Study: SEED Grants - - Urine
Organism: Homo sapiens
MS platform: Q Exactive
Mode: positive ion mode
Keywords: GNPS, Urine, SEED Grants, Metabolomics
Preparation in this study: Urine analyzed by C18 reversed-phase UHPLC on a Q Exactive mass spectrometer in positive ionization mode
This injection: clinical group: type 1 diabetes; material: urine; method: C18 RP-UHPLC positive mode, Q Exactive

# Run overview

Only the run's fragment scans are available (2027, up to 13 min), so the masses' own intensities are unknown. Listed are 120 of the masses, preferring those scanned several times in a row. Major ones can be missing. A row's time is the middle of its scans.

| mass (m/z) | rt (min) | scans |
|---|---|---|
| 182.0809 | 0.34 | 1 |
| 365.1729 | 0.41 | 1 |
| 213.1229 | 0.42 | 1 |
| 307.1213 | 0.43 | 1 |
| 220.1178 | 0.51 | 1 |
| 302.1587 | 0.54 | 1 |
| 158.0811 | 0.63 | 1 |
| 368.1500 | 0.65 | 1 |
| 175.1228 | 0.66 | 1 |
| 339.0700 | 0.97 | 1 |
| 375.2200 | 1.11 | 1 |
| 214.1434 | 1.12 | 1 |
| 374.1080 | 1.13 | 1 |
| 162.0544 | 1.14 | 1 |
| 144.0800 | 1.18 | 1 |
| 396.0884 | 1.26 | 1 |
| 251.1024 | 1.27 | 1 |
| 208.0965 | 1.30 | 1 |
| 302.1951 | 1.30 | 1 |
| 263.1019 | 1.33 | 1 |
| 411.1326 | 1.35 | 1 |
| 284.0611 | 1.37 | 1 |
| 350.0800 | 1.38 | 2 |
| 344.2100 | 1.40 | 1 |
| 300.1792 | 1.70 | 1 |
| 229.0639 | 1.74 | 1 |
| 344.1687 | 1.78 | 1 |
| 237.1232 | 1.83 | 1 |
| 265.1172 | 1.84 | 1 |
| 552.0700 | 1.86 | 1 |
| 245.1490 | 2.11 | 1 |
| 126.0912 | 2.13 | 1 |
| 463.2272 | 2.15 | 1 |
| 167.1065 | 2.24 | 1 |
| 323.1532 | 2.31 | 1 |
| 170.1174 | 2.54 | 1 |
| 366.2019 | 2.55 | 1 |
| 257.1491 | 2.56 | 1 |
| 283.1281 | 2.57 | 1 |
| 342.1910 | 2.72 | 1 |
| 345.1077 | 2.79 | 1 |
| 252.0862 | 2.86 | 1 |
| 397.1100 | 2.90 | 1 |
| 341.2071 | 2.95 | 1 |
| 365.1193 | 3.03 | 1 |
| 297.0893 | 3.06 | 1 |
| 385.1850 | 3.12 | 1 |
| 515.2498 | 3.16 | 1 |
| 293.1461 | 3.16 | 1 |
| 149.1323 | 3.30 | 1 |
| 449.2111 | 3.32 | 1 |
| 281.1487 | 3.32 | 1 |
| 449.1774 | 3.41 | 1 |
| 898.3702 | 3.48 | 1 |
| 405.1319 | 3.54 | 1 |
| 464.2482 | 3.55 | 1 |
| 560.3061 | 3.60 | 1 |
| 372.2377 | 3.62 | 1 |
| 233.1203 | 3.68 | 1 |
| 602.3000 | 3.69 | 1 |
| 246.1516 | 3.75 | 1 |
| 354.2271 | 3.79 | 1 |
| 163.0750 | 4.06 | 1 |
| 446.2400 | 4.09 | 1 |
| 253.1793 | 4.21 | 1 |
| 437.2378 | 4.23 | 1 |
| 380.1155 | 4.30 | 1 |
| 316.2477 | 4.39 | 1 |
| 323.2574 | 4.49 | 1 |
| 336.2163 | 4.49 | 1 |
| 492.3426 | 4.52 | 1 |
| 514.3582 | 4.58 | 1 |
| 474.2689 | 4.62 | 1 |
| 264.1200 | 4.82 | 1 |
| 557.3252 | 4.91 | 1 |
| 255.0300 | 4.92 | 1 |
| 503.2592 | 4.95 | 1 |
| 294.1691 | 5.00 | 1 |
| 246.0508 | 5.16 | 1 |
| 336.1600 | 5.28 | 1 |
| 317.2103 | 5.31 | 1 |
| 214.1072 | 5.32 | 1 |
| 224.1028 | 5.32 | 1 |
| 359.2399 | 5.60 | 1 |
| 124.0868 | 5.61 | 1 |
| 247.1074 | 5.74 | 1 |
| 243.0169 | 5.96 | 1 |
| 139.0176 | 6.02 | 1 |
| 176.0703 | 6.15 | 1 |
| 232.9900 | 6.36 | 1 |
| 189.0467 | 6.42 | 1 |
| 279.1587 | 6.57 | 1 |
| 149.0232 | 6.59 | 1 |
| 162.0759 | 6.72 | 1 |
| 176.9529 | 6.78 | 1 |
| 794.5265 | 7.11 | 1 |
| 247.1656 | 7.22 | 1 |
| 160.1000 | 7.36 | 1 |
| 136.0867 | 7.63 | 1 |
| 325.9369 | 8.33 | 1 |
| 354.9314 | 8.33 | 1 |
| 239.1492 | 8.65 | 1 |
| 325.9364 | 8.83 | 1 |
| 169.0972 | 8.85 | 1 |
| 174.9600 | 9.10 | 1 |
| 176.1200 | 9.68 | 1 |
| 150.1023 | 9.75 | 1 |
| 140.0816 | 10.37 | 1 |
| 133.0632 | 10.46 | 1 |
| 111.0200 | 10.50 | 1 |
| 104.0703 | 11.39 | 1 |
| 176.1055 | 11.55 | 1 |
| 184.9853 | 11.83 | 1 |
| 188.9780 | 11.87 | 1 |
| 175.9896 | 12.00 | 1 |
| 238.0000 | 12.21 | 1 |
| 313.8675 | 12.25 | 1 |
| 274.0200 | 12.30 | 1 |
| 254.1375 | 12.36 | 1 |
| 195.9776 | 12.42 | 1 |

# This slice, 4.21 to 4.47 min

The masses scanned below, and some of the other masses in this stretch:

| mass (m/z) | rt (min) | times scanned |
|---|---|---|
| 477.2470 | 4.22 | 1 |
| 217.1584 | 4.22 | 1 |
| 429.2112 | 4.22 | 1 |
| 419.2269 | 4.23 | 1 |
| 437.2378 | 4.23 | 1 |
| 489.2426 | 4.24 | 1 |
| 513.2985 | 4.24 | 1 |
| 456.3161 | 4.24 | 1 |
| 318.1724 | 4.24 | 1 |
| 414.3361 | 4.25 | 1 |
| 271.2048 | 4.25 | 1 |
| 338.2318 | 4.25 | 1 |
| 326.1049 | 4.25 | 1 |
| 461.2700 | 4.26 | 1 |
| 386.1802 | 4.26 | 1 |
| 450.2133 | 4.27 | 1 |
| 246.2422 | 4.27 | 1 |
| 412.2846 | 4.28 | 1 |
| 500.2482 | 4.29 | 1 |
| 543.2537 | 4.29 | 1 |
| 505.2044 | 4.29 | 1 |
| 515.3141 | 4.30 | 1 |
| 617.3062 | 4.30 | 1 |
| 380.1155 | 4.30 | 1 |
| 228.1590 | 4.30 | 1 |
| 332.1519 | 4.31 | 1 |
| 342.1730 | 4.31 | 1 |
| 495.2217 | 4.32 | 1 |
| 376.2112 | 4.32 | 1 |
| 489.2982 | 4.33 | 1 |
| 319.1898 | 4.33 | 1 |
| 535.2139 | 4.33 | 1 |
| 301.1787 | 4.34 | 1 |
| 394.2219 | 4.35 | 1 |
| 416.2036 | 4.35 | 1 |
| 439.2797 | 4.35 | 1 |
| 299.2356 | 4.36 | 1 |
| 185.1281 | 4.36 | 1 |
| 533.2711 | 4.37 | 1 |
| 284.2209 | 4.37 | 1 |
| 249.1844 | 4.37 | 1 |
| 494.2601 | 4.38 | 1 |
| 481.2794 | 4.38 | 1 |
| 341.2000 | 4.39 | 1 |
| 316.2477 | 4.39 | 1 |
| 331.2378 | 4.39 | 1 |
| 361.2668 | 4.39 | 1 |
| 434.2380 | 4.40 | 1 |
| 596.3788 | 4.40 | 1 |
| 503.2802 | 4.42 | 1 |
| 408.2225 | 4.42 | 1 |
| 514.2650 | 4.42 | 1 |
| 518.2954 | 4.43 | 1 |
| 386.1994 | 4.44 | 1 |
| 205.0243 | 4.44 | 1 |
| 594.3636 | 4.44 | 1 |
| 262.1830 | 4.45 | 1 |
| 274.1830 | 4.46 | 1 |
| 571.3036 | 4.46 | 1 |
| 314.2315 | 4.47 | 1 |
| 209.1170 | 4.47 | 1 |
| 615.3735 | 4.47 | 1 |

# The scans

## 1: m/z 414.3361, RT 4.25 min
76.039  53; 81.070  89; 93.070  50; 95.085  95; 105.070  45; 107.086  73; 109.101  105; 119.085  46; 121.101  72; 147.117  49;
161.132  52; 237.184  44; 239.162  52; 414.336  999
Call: Ion C27H44NO2+, likely [M+H]+ of C27H43NO2; structure open.
Peak assignments:
- 76.039 = C2H6NO2+
- 81.070 = C6H9+
- 93.070 = C7H9+
- 95.085 = C7H11+
- 105.070 = C8H9+
- 107.086 = C8H11+
- 109.101 = C8H13+
- 119.085 = C9H11+
- 121.101 = C9H13+
- 147.117 = C11H15+
- 161.132 = C12H17+
- 237.184 = C15H25O2+
- 414.336 = precursor

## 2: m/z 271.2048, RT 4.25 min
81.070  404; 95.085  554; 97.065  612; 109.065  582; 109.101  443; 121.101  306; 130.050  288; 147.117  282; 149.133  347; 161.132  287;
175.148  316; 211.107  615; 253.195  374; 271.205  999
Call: The ion is C19H27O+. Possibly formed in the source.
Peak assignments:
- 81.070 = C6H9+
- 95.085 = C7H11+
- 97.065 = C6H9O+
- 109.065 = C7H9O+
- 109.101 = C8H13+
- 121.101 = C9H13+
- 147.117 = C11H15+
- 149.133 = C11H17+
- 161.132 = C12H17+
- 175.148 = C13H19+ (loss of C6H8O)
- 253.195 = C19H25+ (loss of H2O)
- 271.205 = precursor

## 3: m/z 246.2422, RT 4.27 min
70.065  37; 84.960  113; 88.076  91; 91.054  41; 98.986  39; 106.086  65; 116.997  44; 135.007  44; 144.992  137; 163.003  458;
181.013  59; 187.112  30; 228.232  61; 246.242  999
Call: Ion C14H32NO2+, likely [M+NH4]+ of C14H28O2; structure open.

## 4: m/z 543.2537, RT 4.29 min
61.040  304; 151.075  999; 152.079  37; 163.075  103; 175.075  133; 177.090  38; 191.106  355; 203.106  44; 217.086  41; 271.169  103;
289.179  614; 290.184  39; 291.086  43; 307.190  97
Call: Tentative formulas, best first: C25H39N2O11+ 0.25. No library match.

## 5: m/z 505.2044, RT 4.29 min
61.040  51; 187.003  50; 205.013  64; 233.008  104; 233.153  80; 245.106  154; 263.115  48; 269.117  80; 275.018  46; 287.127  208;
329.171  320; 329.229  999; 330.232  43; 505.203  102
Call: Tentative composition C24H34NaO10+. A better scan would help confirm this.

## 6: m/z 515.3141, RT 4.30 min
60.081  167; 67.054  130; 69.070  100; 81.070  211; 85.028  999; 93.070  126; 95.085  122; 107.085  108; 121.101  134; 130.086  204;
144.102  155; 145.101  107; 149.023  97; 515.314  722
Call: Tentative formulas, best first: C26H47N2O6S+ 0.55. Under C26H47N2O6S+: assigned product ions: 149.023 C8H5O3+, 145.101 C11H13+, 144.102 C7H14NO2+, 130.086 C6H12NO2+, 121.101 C9H13+, 107.085 C8H11+, 95.085 C7H11+, 93.070 C7H9+, 85.028 C4H5O2+, 81.070 C6H9+, 69.070 C5H9+, 67.054 C5H7+, 60.081 C3H10N+. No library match.

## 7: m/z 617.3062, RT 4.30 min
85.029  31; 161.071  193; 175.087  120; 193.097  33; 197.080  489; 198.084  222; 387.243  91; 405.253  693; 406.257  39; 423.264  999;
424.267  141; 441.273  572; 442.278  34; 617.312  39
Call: Tentative composition C32H45N2O10+.
Peak assignments:
- 161.071 = C9H9N2O+
- 175.087 = C10H11N2O+
- 197.080 = C10H13O4+
- 387.243 = C26H31N2O+
- 405.253 = C26H33N2O2+
- 423.264 = C26H35N2O3+
- 441.273 = C26H37N2O4+
- 617.312 = precursor

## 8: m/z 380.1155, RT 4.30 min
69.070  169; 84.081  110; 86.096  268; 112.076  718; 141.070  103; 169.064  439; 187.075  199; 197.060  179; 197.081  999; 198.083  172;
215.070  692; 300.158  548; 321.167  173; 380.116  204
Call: Tentative composition C18H22NO6S+.
Peak assignments:
- 69.070 = C5H9+
- 84.081 = C5H10N+
- 86.096 = C5H12N+
- 112.076 = C6H10NO+
- 141.070 = C11H9+
- 169.064 = C12H9O+
- 187.075 = C12H11O2+
- 197.060 = C13H9O2+
- 197.081 = C10H13O4+
- 215.070 = C13H11O3+
- 300.158 = C18H22NO3+ (loss of SO3)
- 380.116 = precursor
Ranked candidates for C18H21NO6S [M+H]+:
- O=C(C=CC=CC=Cc1ccc(OS(=O)(=O)O)c(O)c1)N1CCCCC1 (in silico) (5%)
- O=C(C=CC=CC=Cc1ccc(O)c(OS(=O)(=O)O)c1)N1CCCCC1 (in silico) (5%)
- something else (90%)

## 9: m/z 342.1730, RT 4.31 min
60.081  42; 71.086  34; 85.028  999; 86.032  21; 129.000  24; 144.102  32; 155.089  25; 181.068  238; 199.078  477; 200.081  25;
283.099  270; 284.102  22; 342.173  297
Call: Precursor loses C3H9N to 283.099. Tentative formulas, best first: C17H28NO4S+ 0.88. The first would be C17H27NO4S as [M+H]+. Under C17H28NO4S+: assigned ions: 283.099 C14H19O4S+, 199.078 C10H15O2S+, 181.068 C10H13OS+, 85.028 C4H5O2+, 60.081 C3H10N+. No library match.

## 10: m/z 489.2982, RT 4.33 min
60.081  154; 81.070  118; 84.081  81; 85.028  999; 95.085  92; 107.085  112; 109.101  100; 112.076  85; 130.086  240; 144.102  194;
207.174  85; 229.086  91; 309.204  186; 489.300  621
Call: By mass alone: 144.102 C7H14NO2+, 130.086 C6H12NO2+, 112.076 C6H10NO+, 109.101 C8H13+, 107.085 C8H11+, 95.085 C7H11+, 85.028 C4H5O2+, 84.081 C5H10N+, 81.070 C6H9+, 60.081 C3H10N+. Tentative formulas, best first: C24H45N2O6S+ 0.28. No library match.

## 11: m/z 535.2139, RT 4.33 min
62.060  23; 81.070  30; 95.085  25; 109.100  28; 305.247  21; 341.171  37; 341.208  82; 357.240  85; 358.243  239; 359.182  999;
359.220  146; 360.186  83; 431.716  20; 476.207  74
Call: Ion C25H36NaO11+, likely [M+Na]+ of C25H36O11; structure open.
Peak assignments:
- 341.208 = C20H30NaO3+
- 357.240 = C21H34NaO3+
- 359.182 = C19H28NaO5+

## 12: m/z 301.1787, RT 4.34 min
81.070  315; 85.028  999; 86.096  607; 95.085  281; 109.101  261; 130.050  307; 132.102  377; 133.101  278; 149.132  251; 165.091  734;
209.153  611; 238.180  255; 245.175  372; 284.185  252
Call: By mass alone: 149.132 C11H17+, 133.101 C10H13+, 109.101 C8H13+, 95.085 C7H11+, 86.096 C5H12N+, 85.028 C4H5O2+, 81.070 C6H9+. No formula scored well. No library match.

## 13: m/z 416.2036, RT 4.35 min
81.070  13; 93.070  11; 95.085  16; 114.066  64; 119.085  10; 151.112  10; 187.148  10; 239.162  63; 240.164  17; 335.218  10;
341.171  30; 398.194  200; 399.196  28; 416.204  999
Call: Ion C21H31NNaO6+, likely [M+Na]+ of C21H31NO6; structure open. Another ion of the same compound would help confirm this.
Peak assignments:
- 81.070 = C6H9+
- 93.070 = C7H9+
- 95.085 = C7H11+
- 119.085 = C9H11+
- 151.112 = C10H15O+
- 187.148 = C14H19+
- 239.162 = C12H24NaO3+
- 341.171 = C19H26NaO4+ (loss of C2H5NO2)
- 398.194 = C21H29NNaO5+ (loss of H2O)
- 416.204 = precursor

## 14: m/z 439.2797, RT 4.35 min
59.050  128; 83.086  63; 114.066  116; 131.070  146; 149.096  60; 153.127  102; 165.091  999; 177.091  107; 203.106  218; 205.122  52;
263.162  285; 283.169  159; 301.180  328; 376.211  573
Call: Tentative composition C23H39N2O6+. Another ion of the same compound would help confirm this.
Peak assignments:
- 59.050 = C3H7O+
- 83.086 = C6H11+
- 131.070 = C6H11O3+
- 149.096 = C10H13O+
- 153.127 = C10H17O+
- 165.091 = C10H13O2+
- 177.091 = C11H13O2+
- 203.106 = C13H15O2+
- 205.122 = C13H17O2+
- 376.211 = C21H30NO5+

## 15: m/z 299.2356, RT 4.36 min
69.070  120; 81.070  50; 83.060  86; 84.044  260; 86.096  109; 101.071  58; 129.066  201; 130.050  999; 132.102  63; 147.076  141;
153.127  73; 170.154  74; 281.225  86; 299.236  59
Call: By mass alone: 153.127 C10H17O+, 86.096 C5H12N+, 84.044 C4H6NO+, 83.060 C4H7N2+, 81.070 C6H9+, 69.070 C5H9+. No formula scored well. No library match.

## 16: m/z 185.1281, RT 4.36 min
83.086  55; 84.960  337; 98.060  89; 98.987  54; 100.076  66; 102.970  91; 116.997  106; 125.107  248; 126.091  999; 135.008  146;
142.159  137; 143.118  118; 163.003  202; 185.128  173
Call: Ion C9H17N2O2+, likely [M+H]+ of C9H16N2O2; structure open.
Peak assignments:
- 83.086 = C6H11+
- 98.060 = C5H8NO+ (loss of C4H9NO)
- 100.076 = C5H10NO+ (loss of C4H7NO)
- 125.107 = C7H13N2+ (loss of C2H4O2)
- 126.091 = C7H12NO+ (loss of C2H5NO)
- 143.118 = C7H15N2O+ (loss of C2H2O)
- 185.128 = precursor
Ranked candidates for C9H16N2O2 [M+H]+:
- N-[3-(2-oxopyrrolidin-1-yl)propyl]acetamide, CC(=O)NCCCN1CCCC1=O (46%)
- something else (54%)

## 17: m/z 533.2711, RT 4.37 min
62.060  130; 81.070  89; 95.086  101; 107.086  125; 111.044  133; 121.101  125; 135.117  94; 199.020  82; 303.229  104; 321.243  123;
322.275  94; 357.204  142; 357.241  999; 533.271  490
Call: Tentative composition C27H42NaO9+.
Peak assignments:
- 81.070 = C6H9+
- 95.086 = C7H11+
- 107.086 = C8H11+
- 111.044 = C6H7O2+
- 121.101 = C9H13+
- 135.117 = C10H15+
- 303.229 = C18H32NaO2+
- 321.243 = C20H33O3+
- 357.204 = C20H30NaO4+
- 357.241 = C21H34NaO3+
- 533.271 = precursor

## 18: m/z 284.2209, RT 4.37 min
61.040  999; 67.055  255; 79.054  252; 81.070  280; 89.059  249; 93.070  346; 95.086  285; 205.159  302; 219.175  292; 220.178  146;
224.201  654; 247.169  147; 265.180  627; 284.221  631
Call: Tentative composition C16H30NO3+.
Peak assignments:
- 67.055 = C5H7+
- 79.054 = C6H7+
- 81.070 = C6H9+
- 93.070 = C7H9+
- 95.086 = C7H11+
- 205.159 = C14H21O+
- 219.175 = C15H23O+
- 224.201 = C14H26NO+ (loss of C2H4O2)
- 284.221 = precursor

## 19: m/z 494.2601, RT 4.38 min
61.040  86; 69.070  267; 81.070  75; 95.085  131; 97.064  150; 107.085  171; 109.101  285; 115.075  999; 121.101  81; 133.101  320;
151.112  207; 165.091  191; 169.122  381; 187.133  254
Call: Ion C22H40NO11+, likely [M+NH4]+ of C22H36O11; structure open.
Peak assignments:
- 69.070 = C5H9+
- 81.070 = C6H9+
- 95.085 = C7H11+
- 97.064 = C6H9O+
- 107.085 = C8H11+
- 109.101 = C8H13+
- 115.075 = C6H11O2+
- 121.101 = C9H13+
- 133.101 = C10H13+
- 151.112 = C10H15O+
- 165.091 = C10H13O2+
- 169.122 = C10H17O2+
- 187.133 = C10H19O3+

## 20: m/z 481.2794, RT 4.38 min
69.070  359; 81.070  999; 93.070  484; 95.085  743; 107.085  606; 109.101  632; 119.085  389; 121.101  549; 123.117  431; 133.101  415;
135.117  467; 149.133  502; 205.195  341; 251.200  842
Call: Tentative composition C26H41O8+. Another ion of the same compound would help confirm this.
Peak assignments:
- 69.070 = C5H9+
- 81.070 = C6H9+
- 93.070 = C7H9+
- 95.085 = C7H11+
- 107.085 = C8H11+
- 109.101 = C8H13+
- 119.085 = C9H11+
- 121.101 = C9H13+
- 123.117 = C9H15+
- 133.101 = C10H13+
- 135.117 = C10H15+
- 149.133 = C11H17+
- 205.195 = C15H25+
- 251.200 = C16H27O2+

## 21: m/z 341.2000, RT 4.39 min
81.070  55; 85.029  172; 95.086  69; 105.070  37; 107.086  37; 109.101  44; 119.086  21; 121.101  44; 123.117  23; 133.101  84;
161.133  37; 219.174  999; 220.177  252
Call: By mass alone: 133.101 C10H13+, 95.086 C7H11+, 85.029 C4H5O2+, 81.070 C6H9+. No formula scored well. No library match.

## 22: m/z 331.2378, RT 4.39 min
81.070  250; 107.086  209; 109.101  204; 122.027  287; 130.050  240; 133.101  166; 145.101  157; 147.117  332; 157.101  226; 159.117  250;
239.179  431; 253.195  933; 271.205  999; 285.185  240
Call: By mass alone: 159.117 C12H15+, 157.101 C12H13+, 147.117 C11H15+, 145.101 C11H13+, 133.101 C10H13+, 130.050 C5H8NO3+, 109.101 C8H13+, 107.086 C8H11+, 81.070 C6H9+. Tentative formulas, best first: C20H31N2O2+ 0.44. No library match.

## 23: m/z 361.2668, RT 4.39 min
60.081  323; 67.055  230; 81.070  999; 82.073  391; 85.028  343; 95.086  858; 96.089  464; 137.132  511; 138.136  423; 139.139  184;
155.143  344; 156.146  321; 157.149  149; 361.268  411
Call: By mass alone: 137.132 C10H17+, 95.086 C7H11+, 85.028 C4H5O2+, 81.070 C6H9+, 67.055 C5H7+, 60.081 C3H10N+. No formula scored well. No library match.

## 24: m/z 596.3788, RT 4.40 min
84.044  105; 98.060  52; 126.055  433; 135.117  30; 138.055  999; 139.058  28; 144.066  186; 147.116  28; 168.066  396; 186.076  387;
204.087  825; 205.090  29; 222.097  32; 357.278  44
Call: Tentatively CC(=O)NC1C(OC2CC3C4CCC(C(C)CCC(=O)O)C4(C)CCC3C3(C)CCC(O)CC23)OC(CO)C(O)C1O or a related isomer (C32H53NO9, [M+H]+). Likely class: Steroids and steroid derivatives.
Peak assignments:
- 84.044 = C4H6NO+
- 98.060 = C5H8NO+
- 126.055 = C6H8NO2+
- 138.055 = C7H8NO2+
- 144.066 = C6H10NO3+
- 168.066 = C8H10NO3+
- 186.076 = C8H12NO4+
- 204.087 = C8H14NO5+
- 357.278 = C24H37O2+
Ranked candidates for C32H53NO9 [M+H]+:
- CC(=O)NC1C(OC2CC3C4CCC(C(C)CCC(=O)O)C4(C)CCC3C3(C)CCC(O)CC23)OC(CO)C(O)C1O (11%)
- CC(=O)NC1C(OC2CCC3(C)C(C2)CC(O)C2C3CCC3(C)C(C(C)CCC(=O)O)CCC23)OC(CO)C(O)C1O (8%)
- CC(=O)NC1C(OC2CC3CC(O)CCC3(C)C3CCC4(C)C(C(C)CCC(=O)O)CCC4C23)OC(CO)C(O)C1O (5%)
- CC(=O)NC1C(OC2CCC3(C)C(CCC4C3CC(O)C3(C)C(C(C)CCC(=O)O)CCC43)C2)OC(CO)C(O)C1O (5%)
- CC(=O)NC1C(OC2CCC3(C)C(C2)C(O)CC2C4CCC(C(C)CCC(=O)O)C4(C)CCC23)OC(CO)C(O)C1O (4%)
- something else (67%)

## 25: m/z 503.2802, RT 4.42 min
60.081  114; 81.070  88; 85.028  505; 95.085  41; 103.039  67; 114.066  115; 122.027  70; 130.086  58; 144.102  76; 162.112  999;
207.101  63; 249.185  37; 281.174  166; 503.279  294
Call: Tentative composition C24H43N2O7S+.
Peak assignments:
- 60.081 = C3H10N+
- 81.070 = C6H9+
- 85.028 = C4H5O2+
- 95.085 = C7H11+
- 103.039 = C4H7O3+
- 122.027 = C3H8NO2S+
- 130.086 = C6H12NO2+
- 144.102 = C7H14NO2+
- 162.112 = C7H16NO3+
- 207.101 = C12H15O3+
- 281.174 = C16H25O4+
- 503.279 = precursor
Ranked candidates for C24H42N2O7S [M+H]+:
- CCCCCCCC=CC(CC(=O)OC(CC(=O)[O-])C[N+](C)(C)C)SCC(NC(C)=O)C(=O)O (in silico) (10%)
- CCCCCCCC=CC(CC(=O)OC(CCC(=O)[O-])[N+](C)(C)C)SCC(NC(C)=O)C(=O)O (in silico) (4%)
- something else (86%)

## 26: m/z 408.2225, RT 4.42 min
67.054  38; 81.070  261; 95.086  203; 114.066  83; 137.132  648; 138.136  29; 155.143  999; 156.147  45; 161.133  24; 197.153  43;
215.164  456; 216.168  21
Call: Ion C18H34NO9+, likely [M+NH4]+ of C18H30O9; structure open.
Peak assignments:
- 81.070 = C6H9+
- 95.086 = C7H11+
- 137.132 = C10H17+
- 155.143 = C10H19O+
- 197.153 = C12H21O2+
- 215.164 = C12H23O3+

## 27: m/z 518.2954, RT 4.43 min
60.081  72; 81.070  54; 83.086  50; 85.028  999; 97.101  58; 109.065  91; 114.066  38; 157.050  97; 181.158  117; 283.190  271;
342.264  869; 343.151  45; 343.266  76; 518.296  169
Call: Precursor loses C6H8O6 to 342.264. By mass alone: 109.065 C7H9O+, 97.101 C7H13+, 85.028 C4H5O2+, 81.070 C6H9+, 60.081 C3H10N+. No formula scored well. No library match.

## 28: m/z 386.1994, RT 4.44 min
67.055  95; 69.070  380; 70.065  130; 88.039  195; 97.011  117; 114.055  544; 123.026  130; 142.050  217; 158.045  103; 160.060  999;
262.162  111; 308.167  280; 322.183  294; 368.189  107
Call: Tentative composition C19H32NO5S+.
Peak assignments:
- 67.055 = C5H7+
- 69.070 = C5H9+
- 70.065 = C4H8N+
- 88.039 = C3H6NO2+
- 97.011 = C5H5S+
- 114.055 = C5H8NO2+
- 123.026 = C7H7S+
- 142.050 = C6H8NO3+
- 158.045 = C6H8NO4+
- 160.060 = C6H10NO4+
- 262.162 = C16H24NS+
- 308.167 = C17H26NO2S+ (loss of C2H6O3)
- 322.183 = C18H28NO2S+ (loss of CH2O2 + H2O)
- 368.189 = C19H30NO4S+ (loss of H2O)

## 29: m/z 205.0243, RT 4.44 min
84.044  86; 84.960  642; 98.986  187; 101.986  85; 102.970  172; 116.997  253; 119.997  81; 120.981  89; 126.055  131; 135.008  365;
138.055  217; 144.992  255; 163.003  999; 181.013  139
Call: Probably not a sample metabolite as such: calcium adduct ion, CaC3H9N4O4+.

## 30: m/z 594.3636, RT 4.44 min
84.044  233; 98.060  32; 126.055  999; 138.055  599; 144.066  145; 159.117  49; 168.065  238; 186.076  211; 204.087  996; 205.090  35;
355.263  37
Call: Tentatively CC(=O)NC1C(OC2C=C3CC(O)CCC3(C)C3CCC4(C)C(C(C)CCC(=O)O)CCC4C23)OC(CO)C(O)C1O or a related isomer (C32H51NO9, [M+H]+). Likely class: Steroids and steroid derivatives.
Peak assignments:
- 84.044 = C4H6NO+
- 126.055 = C6H8NO2+
- 138.055 = C7H8NO2+
- 144.066 = C6H10NO3+
- 159.117 = C12H15+
- 168.065 = C8H10NO3+
- 186.076 = C8H12NO4+
- 204.087 = C8H14NO5+
Ranked candidates:
- CC(=O)NC1C(OC2C=C3CC(O)CCC3(C)C3CCC4(C)C(C(C)CCC(=O)O)CCC4C23)OC(CO)C(O)C1O as [M+H]+ (34%)
- CC(=O)NC1C(OC2CCC3(C)C(C2)C(O)C(O)C2C4CCC(C(C)CCC(=O)O)C4(C)CCC23)OC(CO)C(O)C1O as [M+H-H2O]+ (8%)
- something else (58%)

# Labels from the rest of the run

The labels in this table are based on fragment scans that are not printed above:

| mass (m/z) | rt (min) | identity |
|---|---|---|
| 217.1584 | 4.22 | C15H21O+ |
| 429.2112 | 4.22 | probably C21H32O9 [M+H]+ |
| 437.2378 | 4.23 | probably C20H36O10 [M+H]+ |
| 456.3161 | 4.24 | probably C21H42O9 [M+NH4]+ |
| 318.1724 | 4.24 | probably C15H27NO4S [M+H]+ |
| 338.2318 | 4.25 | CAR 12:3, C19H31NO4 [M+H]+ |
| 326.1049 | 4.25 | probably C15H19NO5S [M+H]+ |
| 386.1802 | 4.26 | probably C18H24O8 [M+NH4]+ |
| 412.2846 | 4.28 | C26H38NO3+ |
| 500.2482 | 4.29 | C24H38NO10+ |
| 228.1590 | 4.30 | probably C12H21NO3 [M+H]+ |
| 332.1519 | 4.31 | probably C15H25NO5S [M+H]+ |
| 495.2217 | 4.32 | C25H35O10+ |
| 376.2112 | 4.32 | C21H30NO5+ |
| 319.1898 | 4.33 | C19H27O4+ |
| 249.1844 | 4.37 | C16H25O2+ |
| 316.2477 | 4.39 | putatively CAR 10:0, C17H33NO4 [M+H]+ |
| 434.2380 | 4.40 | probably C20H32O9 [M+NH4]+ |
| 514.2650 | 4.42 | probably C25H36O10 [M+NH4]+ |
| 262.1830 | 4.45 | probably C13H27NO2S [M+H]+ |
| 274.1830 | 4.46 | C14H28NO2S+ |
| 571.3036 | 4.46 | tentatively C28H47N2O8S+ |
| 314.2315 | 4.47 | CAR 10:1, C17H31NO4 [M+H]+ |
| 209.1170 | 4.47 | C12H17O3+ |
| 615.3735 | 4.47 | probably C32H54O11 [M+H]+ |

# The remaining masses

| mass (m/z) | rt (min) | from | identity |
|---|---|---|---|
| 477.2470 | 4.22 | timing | probably [M+K]+ of the molecule that gives 456.3161 (C21H42O9) |
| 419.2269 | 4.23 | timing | probably [M+H-H2O]+ of the molecule that gives 437.2378 (C20H36O10) |
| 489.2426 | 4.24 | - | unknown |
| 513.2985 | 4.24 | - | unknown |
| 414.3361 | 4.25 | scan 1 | probably C27H43NO2 [M+H]+ |
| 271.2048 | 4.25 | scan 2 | C19H27O+ |
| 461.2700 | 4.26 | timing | probably [M+Na]+ of the molecule that gives 456.3161 (C21H42O9) |
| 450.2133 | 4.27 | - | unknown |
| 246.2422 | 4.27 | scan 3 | probably C14H28O2 [M+NH4]+ |
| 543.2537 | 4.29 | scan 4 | unknown |
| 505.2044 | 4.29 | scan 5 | tentatively C24H34NaO10+ |
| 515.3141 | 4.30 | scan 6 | unknown |
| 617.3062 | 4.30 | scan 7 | tentatively C32H45N2O10+ |
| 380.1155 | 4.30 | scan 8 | tentatively C18H22NO6S+ |
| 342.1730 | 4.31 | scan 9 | unknown |
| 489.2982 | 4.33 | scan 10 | unknown |
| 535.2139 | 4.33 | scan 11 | probably C25H36O11 [M+Na]+ |
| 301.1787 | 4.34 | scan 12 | unknown |
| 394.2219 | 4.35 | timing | probably [M+H]+ of the molecule that gives 416.2036 (C21H31NO6) |
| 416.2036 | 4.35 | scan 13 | probably C21H31NO6 [M+Na]+ |
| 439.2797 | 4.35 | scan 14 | tentatively C23H39N2O6+ |
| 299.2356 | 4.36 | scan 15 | unknown |
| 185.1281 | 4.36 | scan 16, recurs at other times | probably C9H16N2O2 [M+H]+ (perhaps background, or a peak's tail) |
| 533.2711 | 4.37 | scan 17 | tentatively C27H42NaO9+ |
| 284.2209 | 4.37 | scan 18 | tentatively C16H30NO3+ |
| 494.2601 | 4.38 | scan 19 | probably C22H36O11 [M+NH4]+ |
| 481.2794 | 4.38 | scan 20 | tentatively C26H41O8+ |
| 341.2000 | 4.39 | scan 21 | unknown |
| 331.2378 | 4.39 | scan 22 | unknown |
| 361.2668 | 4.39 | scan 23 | unknown |
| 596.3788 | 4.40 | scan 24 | tentatively CC(=O)NC1C(OC2CC3C4CCC(C(C)CCC(=O)O)C4(C)CCC3C3(C)CCC(O)CC23)OC(CO)C(O)C1O or an isomer, C32H53NO9 [M+H]+ |
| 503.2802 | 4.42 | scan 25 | tentatively C24H43N2O7S+ |
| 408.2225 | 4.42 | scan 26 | probably C18H30O9 [M+NH4]+ |
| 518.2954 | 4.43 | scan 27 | unknown |
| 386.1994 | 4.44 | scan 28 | tentatively C19H32NO5S+ |
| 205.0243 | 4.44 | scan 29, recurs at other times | probably a calcium adduct ion (perhaps background, or a peak's tail) |
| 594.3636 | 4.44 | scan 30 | tentatively CC(=O)NC1C(OC2C=C3CC(O)CCC3(C)C3CCC4(C)C(C(C)CCC(=O)O)CCC4C23)OC(CO)C(O)C1O or an isomer, C32H51NO9 [M+H]+ |

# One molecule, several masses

- At 4.23 min, 2 masses probably come from one molecule, C20H36O10: 437.2378 [M+H]+ and 419.2269 [M+H-H2O]+.
- At 4.24 min, 3 masses probably come from one molecule, C21H42O9: 456.3161 [M+NH4]+, 461.2700 [M+Na]+ and 477.2470 [M+K]+.
- At 4.35 min, 2 masses probably come from one molecule, C21H31NO6: 416.2036 [M+Na]+ and 394.2219 [M+H]+.